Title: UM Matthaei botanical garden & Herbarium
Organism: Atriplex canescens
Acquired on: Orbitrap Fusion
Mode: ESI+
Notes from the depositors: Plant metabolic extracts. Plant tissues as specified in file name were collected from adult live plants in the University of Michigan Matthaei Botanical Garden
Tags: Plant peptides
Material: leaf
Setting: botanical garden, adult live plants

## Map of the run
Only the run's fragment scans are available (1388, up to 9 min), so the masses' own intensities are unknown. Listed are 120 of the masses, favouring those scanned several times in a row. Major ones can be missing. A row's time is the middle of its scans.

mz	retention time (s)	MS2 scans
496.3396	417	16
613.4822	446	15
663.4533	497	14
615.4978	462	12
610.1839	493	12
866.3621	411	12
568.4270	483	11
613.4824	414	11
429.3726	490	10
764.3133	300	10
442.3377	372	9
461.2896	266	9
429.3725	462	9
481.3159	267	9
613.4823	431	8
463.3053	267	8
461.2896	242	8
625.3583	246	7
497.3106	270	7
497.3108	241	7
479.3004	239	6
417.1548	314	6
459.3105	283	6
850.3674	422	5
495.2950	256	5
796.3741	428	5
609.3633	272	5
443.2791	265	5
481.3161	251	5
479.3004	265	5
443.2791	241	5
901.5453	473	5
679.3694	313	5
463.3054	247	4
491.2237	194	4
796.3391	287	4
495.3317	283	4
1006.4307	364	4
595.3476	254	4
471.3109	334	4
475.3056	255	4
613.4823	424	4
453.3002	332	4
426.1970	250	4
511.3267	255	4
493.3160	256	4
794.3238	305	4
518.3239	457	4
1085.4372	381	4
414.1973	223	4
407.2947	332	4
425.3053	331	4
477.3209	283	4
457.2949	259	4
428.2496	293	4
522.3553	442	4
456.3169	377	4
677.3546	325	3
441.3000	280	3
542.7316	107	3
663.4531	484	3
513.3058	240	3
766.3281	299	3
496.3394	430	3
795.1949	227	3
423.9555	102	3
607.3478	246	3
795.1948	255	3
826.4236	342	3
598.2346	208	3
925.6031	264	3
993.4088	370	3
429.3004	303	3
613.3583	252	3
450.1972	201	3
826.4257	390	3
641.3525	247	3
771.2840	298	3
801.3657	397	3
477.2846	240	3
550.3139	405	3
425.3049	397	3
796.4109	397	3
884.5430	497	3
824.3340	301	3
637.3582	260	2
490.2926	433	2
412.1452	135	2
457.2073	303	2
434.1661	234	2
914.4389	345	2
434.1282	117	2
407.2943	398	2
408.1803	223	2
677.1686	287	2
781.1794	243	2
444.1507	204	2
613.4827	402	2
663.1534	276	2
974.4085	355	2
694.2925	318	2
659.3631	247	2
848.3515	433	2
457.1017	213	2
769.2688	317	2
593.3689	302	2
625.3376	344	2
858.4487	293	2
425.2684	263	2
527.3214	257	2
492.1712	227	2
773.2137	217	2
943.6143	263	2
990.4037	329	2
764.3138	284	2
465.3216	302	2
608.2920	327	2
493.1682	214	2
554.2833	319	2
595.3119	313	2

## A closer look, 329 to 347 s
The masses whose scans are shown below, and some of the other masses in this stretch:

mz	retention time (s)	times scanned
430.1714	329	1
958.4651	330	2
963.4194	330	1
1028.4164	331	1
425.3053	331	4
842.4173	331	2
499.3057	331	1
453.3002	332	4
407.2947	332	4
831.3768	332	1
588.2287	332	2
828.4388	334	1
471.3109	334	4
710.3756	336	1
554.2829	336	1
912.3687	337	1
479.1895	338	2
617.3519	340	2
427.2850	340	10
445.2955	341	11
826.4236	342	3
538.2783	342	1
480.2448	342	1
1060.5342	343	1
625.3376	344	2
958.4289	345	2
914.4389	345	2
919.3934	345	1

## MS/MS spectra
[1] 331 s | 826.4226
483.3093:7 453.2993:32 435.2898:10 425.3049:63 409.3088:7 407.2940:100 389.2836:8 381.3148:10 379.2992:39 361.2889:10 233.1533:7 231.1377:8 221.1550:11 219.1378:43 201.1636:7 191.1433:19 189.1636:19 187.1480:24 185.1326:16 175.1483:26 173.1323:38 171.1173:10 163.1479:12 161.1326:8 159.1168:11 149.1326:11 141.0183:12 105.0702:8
Likely formula C41H60O16 ([M+NH4]+, ion C41H64NO16+).
Assigned peaks:
483.3093 C30H43O5+
453.2993 C29H41O4+
435.2898 C29H39O3+
425.3049 C28H41O3+
409.3088 C28H41O2+
407.2940 C28H39O2+
389.2836 C28H37O+
381.3148 C27H41O+
379.2992 C27H39O+
361.2889 C27H37+
233.1533 C15H21O2+
231.1377 C15H19O2+
219.1378 C14H19O2+
201.1636 C15H21+
191.1433 C13H19O+
189.1636 C14H21+
187.1480 C14H19+
185.1326 C14H17+
175.1483 C13H19+
173.1323 C13H17+
171.1173 C13H15+
163.1479 C12H19+
161.1326 C12H17+
159.1168 C12H15+
149.1326 C11H17+
141.0183 C6H5O4+
105.0702 C8H9+

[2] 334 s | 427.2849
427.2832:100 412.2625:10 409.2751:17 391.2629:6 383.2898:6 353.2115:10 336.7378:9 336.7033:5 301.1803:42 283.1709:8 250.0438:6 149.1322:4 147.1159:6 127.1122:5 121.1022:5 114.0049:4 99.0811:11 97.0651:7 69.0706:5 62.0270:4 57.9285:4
Composition C27H39O4+; not identified further. Likely class: Steroids and steroid derivatives.
Assigned peaks:
427.2832 C27H39O4+ (precursor)
412.2625 C26H36O4+•
409.2751 C27H37O3+ (H2O lost)
391.2629 C27H35O2+ (2 H2O lost)
353.2115 C23H29O3+ (C4H10O lost)
301.1803 C19H25O3+ (C8H14O lost)
283.1709 C19H23O2+ (C8H16O2 lost)
149.1322 C11H17+
127.1122 C8H15O+
121.1022 C9H13+
99.0811 C6H11O+
97.0651 C6H9O+
69.0706 C5H9+

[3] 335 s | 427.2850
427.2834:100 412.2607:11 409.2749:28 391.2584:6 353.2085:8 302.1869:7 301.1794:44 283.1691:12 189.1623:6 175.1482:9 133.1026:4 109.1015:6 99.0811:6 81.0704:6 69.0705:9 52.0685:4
Composition C27H39O4+; not identified further.
Assigned peaks:
427.2834 C27H39O4+ (precursor)
412.2607 C26H36O4+•
409.2749 C27H37O3+ (H2O lost)
302.1869 C19H26O3+•
301.1794 C19H25O3+ (C8H14O lost)
283.1691 C19H23O2+ (C8H16O2 lost)
175.1482 C13H19+
109.1015 C8H13+
99.0811 C6H11O+
81.0704 C6H9+
69.0705 C5H9+

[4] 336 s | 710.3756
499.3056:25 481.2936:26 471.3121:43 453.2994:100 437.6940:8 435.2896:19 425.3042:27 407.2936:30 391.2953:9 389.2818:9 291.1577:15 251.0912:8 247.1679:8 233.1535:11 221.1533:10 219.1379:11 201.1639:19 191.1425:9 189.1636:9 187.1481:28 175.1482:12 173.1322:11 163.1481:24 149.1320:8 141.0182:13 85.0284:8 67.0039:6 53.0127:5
Likely formula C36H52O13 ([M+NH4]+, ion C36H56NO13+).
Assigned peaks:
499.3056 C30H43O6+
481.2936 C30H41O5+
471.3121 C29H43O5+
453.2994 C29H41O4+
435.2896 C29H39O3+
425.3042 C28H41O3+
407.2936 C28H39O2+
251.0912 C13H15O5+
233.1535 C15H21O2+
221.1533 C14H21O2+
219.1379 C14H19O2+
201.1639 C15H21+
191.1425 C13H19O+
189.1636 C14H21+
187.1481 C14H19+
175.1482 C13H19+
173.1322 C13H17+
163.1481 C12H19+
149.1320 C11H17+
141.0182 C6H5O4+
85.0284 C4H5O2+

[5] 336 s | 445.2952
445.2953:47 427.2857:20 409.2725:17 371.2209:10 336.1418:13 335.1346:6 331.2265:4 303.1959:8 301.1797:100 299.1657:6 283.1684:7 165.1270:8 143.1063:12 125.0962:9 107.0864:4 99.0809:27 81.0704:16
Composition C27H41O5+; not identified further.
Assigned peaks:
445.2953 C27H41O5+ (precursor)
427.2857 C27H39O4+ (H2O lost)
409.2725 C27H37O3+ (2 H2O lost)
371.2209 C23H31O4+ (C4H10O lost)
331.2265 C21H31O3+ (C6H10O2 lost)
303.1959 C19H27O3+ (C8H14O2 lost)
301.1797 C19H25O3+ (C8H16O2 lost)
299.1657 C19H23O3+ (C8H18O2 lost)
283.1684 C19H23O2+ (C8H18O3 lost)
165.1270 C11H17O+
143.1063 C8H15O2+
125.0962 C8H13O+
107.0864 C8H11+
99.0809 C6H11O+
81.0704 C6H9+

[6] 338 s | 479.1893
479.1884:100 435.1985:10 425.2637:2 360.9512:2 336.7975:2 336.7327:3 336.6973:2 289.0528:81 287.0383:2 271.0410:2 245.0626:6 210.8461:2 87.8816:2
Likely formula C22H32O10 ([M+Na]+, ion C22H32NaO10+).
Candidates for C22H32O10 [M+Na]+, with the chance of each:
CC1=CC(=O)CC(C)(C)C1C=CC(C)OC1OC(COC(=O)CC(=O)O)C(O)C(O)C1O (in silico), p=16%
CC(=O)C=CC1C(C)=CC(OC2OC(COC(=O)CC(=O)O)C(O)C(O)C2O)CC1(C)C (in silico), p=3%
not listed, p=81%
Assigned peaks:
479.1884 C22H32NaO10+ (precursor)
435.1985 C21H32NaO8+ (CO2 lost)
289.0528 C9H14NaO9+ (C13H18O lost)
245.0626 C8H14NaO7+

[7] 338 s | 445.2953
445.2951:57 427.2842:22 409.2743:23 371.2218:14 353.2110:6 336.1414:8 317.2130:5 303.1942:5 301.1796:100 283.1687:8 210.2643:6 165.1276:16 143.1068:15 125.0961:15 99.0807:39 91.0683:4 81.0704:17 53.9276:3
Composition C27H41O5+; not identified further.
Assigned peaks:
445.2951 C27H41O5+ (precursor)
427.2842 C27H39O4+ (H2O lost)
409.2743 C27H37O3+ (2 H2O lost)
371.2218 C23H31O4+ (C4H10O lost)
317.2130 C20H29O3+ (C7H12O2 lost)
303.1942 C19H27O3+ (C8H14O2 lost)
301.1796 C19H25O3+ (C8H16O2 lost)
283.1687 C19H23O2+ (C8H18O3 lost)
165.1276 C11H17O+
143.1068 C8H15O2+
125.0961 C8H13O+
99.0807 C6H11O+
81.0704 C6H9+

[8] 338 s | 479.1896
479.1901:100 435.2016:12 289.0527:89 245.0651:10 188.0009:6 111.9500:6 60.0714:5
Likely formula C22H32O10 ([M+Na]+, ion C22H32NaO10+).
Candidates for C22H32O10 [M+Na]+, with the chance of each:
CC1=CC(=O)CC(C)(C)C1C=CC(C)OC1OC(COC(=O)CC(=O)O)C(O)C(O)C1O (in silico), p=16%
CC(=O)C=CC1C(C)=CC(OC2OC(COC(=O)CC(=O)O)C(O)C(O)C2O)CC1(C)C (in silico), p=3%
not listed, p=81%
Assigned peaks:
479.1901 C22H32NaO10+ (precursor)
435.2016 C21H32NaO8+ (CO2 lost)
289.0527 C9H14NaO9+ (C13H18O lost)
245.0651 C10H13O7+

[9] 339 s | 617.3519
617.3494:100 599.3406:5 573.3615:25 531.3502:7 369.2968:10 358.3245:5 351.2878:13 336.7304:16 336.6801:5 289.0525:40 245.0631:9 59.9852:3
Likely formula C29H54O12 ([M+Na]+, ion C29H54NaO12+).
Assigned peaks:
617.3494 C29H54NaO12+ (precursor)
599.3406 C29H52NaO11+ (H2O lost)
573.3615 C28H54NaO10+ (CO2 lost)
531.3502 C26H52NaO9+ (C3H2O3 lost)
369.2968 C20H42NaO4+
351.2878 C20H40NaO3+
289.0525 C9H14NaO9+
245.0631 C8H14NaO7+

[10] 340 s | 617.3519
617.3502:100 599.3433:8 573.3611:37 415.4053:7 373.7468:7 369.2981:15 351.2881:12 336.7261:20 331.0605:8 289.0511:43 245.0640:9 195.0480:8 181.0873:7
Likely formula C29H54O12 ([M+Na]+, ion C29H54NaO12+).

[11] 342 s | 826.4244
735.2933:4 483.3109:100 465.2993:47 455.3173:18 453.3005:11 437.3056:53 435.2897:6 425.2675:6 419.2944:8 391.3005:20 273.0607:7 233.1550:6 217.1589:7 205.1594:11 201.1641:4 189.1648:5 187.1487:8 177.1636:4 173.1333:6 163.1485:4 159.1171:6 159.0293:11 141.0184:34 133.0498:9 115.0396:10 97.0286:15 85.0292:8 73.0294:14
Likely formula C41H60O16 ([M+NH4]+, ion C41H64NO16+).
Assigned peaks:
483.3109 C30H43O5+
465.2993 C30H41O4+
455.3173 C29H43O4+
453.3005 C29H41O4+
437.3056 C29H41O3+
435.2897 C29H39O3+
425.2675 C27H37O4+
419.2944 C29H39O2+
391.3005 C28H39O+
273.0607 C11H13O8+
233.1550 C15H21O2+
217.1589 C15H21O+
205.1594 C14H21O+
189.1648 C14H21+
187.1487 C14H19+
173.1333 C13H17+
163.1485 C12H19+
159.1171 C12H15+
159.0293 C6H7O5+
141.0184 C6H5O4+
133.0498 C5H9O4+
115.0396 C5H7O3+
97.0286 C5H5O2+
85.0292 C4H5O2+
73.0294 C3H5O2+

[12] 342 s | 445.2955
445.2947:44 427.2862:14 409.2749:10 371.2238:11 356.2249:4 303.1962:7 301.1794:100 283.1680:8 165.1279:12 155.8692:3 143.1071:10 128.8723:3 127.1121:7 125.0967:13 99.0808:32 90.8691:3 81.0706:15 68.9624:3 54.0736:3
Composition C27H41O5+; not identified further.
Assigned peaks:
445.2947 C27H41O5+ (precursor)
427.2862 C27H39O4+ (H2O lost)
409.2749 C27H37O3+ (2 H2O lost)
371.2238 C23H31O4+ (C4H10O lost)
303.1962 C19H27O3+ (C8H14O2 lost)
301.1794 C19H25O3+ (C8H16O2 lost)
165.1279 C11H17O+
143.1071 C8H15O2+
127.1121 C8H15O+
125.0967 C8H13O+
99.0808 C6H11O+
81.0706 C6H9+

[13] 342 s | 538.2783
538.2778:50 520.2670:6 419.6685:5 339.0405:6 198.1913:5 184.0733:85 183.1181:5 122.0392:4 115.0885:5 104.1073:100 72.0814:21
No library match. Formula: undetermined. By mass alone: 104.1073 C5H14NO+, 72.0814 C4H10N+.

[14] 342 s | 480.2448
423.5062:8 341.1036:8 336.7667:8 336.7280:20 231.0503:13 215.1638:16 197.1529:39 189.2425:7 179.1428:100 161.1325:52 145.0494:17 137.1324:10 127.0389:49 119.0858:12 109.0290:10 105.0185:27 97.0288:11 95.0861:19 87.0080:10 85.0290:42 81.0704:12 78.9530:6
Likely formula C21H34O11 ([M+NH4]+, ion C21H38NO11+).
Assigned peaks:
231.0503 C9H11O7+
215.1638 C12H23O3+
197.1529 C12H21O2+
179.1428 C12H19O+
161.1325 C12H17+
145.0494 C6H9O4+
137.1324 C10H17+
127.0389 C6H7O3+
119.0858 C9H11+
109.0290 C6H5O2+
105.0185 C3H5O4+
97.0288 C5H5O2+
95.0861 C7H11+
87.0080 C3H3O3+
85.0290 C4H5O2+
81.0704 C6H9+

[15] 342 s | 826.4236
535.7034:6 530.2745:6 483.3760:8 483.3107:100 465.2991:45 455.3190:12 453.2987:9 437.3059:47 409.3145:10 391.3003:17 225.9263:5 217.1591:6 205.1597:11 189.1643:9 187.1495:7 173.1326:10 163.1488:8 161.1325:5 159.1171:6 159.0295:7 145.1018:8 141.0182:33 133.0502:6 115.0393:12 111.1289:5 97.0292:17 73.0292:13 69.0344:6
Likely formula C41H60O16 ([M+NH4]+, ion C41H64NO16+).
Assigned peaks:
530.2745 C29H40NO8+
483.3107 C30H43O5+
465.2991 C30H41O4+
453.2987 C29H41O4+
437.3059 C29H41O3+
409.3145 C21H45O7+
391.3003 C28H39O+
217.1591 C15H21O+
205.1597 C14H21O+
189.1643 C14H21+
173.1326 C13H17+
163.1488 C12H19+
161.1325 C12H17+
159.1171 C12H15+
159.0295 C6H7O5+
145.1018 C11H13+
141.0182 C6H5O4+
133.0502 C5H9O4+
115.0393 C5H7O3+
97.0292 C5H5O2+
73.0292 C3H5O2+
69.0344 C4H5O+

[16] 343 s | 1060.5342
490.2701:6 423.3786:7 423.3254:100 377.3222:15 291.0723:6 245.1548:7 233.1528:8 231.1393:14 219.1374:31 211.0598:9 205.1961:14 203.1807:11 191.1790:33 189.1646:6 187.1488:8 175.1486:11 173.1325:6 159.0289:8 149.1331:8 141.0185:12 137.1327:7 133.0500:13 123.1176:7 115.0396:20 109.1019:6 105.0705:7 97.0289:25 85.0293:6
Likely formula C51H78O22 ([M+NH4]+, ion C51H82NO22+).
Candidates for C51H78O22 [M+NH4]+, with the chance of each:
CC(C)(O)CC(=O)OC1CC2(C)C(=CCC3C4(C)CCC(OC5OC(C(=O)O)C(O)C(OC6OCC(O)C(O)C6O)C5OC5OCC(O)C(O)C5O)C(C)(C)C4CCC32C)C2CC(C)(C(=O)O)CCC12C(=O)O, p=8%
C=C1CCC2(C(=O)OC3OC(C(=O)O)C(O)C(O)C3O)CCC3(C)C(=CCC4C5(C)CCC(OC6OCC(O)C(OC7OC(CO)C(O)C(O)C7O)C6OC6OCC(O)C(O)C6O)C(C)(C)C5CCC43C)C2C1 (in silico), p=5%
not listed, p=87%
Assigned peaks:
423.3254 C29H43O2+
377.3222 C28H41+
291.0723 C11H15O9+
245.1548 C16H21O2+
233.1528 C15H21O2+
231.1393 C15H19O2+
219.1374 C14H19O2+
211.0598 C10H11O5+
205.1961 C15H25+
203.1807 C15H23+
191.1790 C14H23+
189.1646 C14H21+
187.1488 C14H19+
175.1486 C13H19+
173.1325 C13H17+
159.0289 C6H7O5+
149.1331 C11H17+
141.0185 C6H5O4+
137.1327 C10H17+
133.0500 C5H9O4+
123.1176 C9H15+
115.0396 C5H7O3+
109.1019 C8H13+
105.0705 C8H9+
97.0289 C5H5O2+
85.0293 C4H5O2+

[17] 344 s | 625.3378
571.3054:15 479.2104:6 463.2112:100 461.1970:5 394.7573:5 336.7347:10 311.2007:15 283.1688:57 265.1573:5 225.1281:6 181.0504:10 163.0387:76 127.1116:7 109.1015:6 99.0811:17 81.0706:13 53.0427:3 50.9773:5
Composition C36H49O9+; not identified further.
Assigned peaks:
571.3054 C36H43O6+ (3 H2O lost)
463.2112 C28H31O6+ (C8H18O3 lost)
311.2007 C21H27O2+
283.1688 C19H23O2+
225.1281 C16H17O+
181.0504 C9H9O4+
163.0387 C9H7O3+
127.1116 C8H15O+
109.1015 C8H13+
99.0811 C6H11O+
81.0706 C6H9+

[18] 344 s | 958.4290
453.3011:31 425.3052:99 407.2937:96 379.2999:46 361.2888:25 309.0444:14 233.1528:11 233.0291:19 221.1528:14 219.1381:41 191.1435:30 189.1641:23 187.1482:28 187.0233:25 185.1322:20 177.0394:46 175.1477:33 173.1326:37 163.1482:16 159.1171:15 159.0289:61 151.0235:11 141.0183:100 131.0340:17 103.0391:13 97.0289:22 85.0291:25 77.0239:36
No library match. Formula: undetermined. By mass alone: 173.1326 C13H17+, 163.1482 C12H19+, 159.1171 C12H15+, 103.0391 C4H7O3+, 97.0289 C5H5O2+, 85.0291 C4H5O2+, 77.0239 C2H5O3+.

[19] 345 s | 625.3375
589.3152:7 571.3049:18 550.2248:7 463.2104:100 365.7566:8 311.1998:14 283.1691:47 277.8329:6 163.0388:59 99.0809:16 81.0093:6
Likely formula C36H48O9 ([M+H]+, ion C36H49O9+). Likely class: Steroids and steroid derivatives.
Assigned peaks:
589.3152 C36H45O7+ (2 H2O lost)
571.3049 C36H43O6+ (3 H2O lost)
463.2104 C28H31O6+ (C8H18O3 lost)
311.1998 C21H27O2+
283.1691 C19H23O2+
163.0388 C9H7O3+
99.0809 C6H11O+

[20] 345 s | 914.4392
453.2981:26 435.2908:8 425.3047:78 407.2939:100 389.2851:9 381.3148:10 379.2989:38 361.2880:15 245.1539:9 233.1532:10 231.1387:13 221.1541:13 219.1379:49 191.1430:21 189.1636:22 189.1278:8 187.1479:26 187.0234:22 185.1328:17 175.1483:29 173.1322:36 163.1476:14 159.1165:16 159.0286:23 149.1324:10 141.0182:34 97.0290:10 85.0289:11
Likely formula C44H64O19 ([M+NH4]+, ion C44H68NO19+).
Assigned peaks:
453.2981 C29H41O4+
435.2908 C29H39O3+
425.3047 C28H41O3+
407.2939 C28H39O2+
389.2851 C28H37O+
381.3148 C27H41O+
379.2989 C27H39O+
361.2880 C27H37+
245.1539 C16H21O2+
233.1532 C15H21O2+
231.1387 C15H19O2+
221.1541 C14H21O2+
219.1379 C14H19O2+
191.1430 C13H19O+
189.1636 C14H21+
189.1278 C13H17O+
187.1479 C14H19+
187.0234 C7H7O6+
185.1328 C14H17+
175.1483 C13H19+
173.1322 C13H17+
163.1476 C12H19+
159.1165 C12H15+
159.0286 C6H7O5+
149.1324 C11H17+
141.0182 C6H5O4+
97.0290 C5H5O2+
85.0289 C4H5O2+

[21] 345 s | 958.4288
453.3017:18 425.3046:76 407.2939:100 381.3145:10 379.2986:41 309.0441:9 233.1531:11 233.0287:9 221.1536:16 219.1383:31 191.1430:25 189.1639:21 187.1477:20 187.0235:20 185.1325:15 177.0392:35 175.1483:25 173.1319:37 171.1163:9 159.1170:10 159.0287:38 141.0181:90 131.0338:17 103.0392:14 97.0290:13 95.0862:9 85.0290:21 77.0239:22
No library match. Formula: undetermined. By mass alone: 173.1319 C13H17+, 171.1163 C13H15+, 159.1170 C12H15+, 103.0392 C4H7O3+, 97.0290 C5H5O2+, 95.0862 C7H11+, 85.0290 C4H5O2+, 77.0239 C2H5O3+.

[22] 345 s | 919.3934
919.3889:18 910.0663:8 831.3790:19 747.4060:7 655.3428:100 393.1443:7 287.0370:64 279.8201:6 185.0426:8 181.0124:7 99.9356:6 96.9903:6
Comes out with scan 20, and the two masses fit one molecule, C44H64O19, as [M+NH4]+ there and [M+Na]+ here. So this ion is probably C44H64NaO19+.
Assigned peaks:
919.3889 C44H64NaO19+ (precursor)
655.3428 C35H52NaO10+
287.0370 C9H12NaO9+
185.0426 C6H10NaO5+
181.0124 C8H5O5+
96.9903 C2H2NaO3+

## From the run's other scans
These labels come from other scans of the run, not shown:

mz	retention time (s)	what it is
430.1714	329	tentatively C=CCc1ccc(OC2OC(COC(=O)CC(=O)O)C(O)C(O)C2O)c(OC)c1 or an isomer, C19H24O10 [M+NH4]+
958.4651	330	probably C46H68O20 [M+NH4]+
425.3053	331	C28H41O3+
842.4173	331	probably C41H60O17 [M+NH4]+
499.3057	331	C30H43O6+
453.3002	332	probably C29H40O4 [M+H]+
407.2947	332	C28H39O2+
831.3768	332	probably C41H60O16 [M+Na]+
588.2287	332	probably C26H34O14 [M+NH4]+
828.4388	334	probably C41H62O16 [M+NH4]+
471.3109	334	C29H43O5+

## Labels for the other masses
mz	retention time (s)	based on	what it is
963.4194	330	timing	probably [M+Na]+ of the molecule that gives 958.4651 (C46H68O20)
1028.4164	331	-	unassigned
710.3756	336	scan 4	probably C36H52O13 [M+NH4]+
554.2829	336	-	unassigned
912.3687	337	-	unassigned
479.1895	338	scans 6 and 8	probably C22H32O10 [M+Na]+
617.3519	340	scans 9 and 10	probably C29H54O12 [M+Na]+
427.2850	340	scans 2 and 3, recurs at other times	C27H39O4+ (perhaps background, or a peak's tail)
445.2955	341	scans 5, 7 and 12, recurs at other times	C27H41O5+ (perhaps background, or a peak's tail)
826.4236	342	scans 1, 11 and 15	probably C41H60O16 [M+NH4]+
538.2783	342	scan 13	unassigned
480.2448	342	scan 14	probably C21H34O11 [M+NH4]+
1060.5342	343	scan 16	probably C51H78O22 [M+NH4]+
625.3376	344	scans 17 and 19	probably C36H48O9 [M+H]+
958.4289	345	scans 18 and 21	unassigned
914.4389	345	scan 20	probably C44H64O19 [M+NH4]+
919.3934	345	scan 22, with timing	probably [M+Na]+ of the molecule that gives 914.4389 (C44H64O19)

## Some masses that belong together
- At 330 s, 2 masses probably come from one molecule, C46H68O20: 958.4651 [M+NH4]+ and 963.4194 [M+Na]+.
- At 345 s, 2 masses probably come from one molecule, C44H64O19: 914.4389 [M+NH4]+ and 919.3934 [M+Na]+.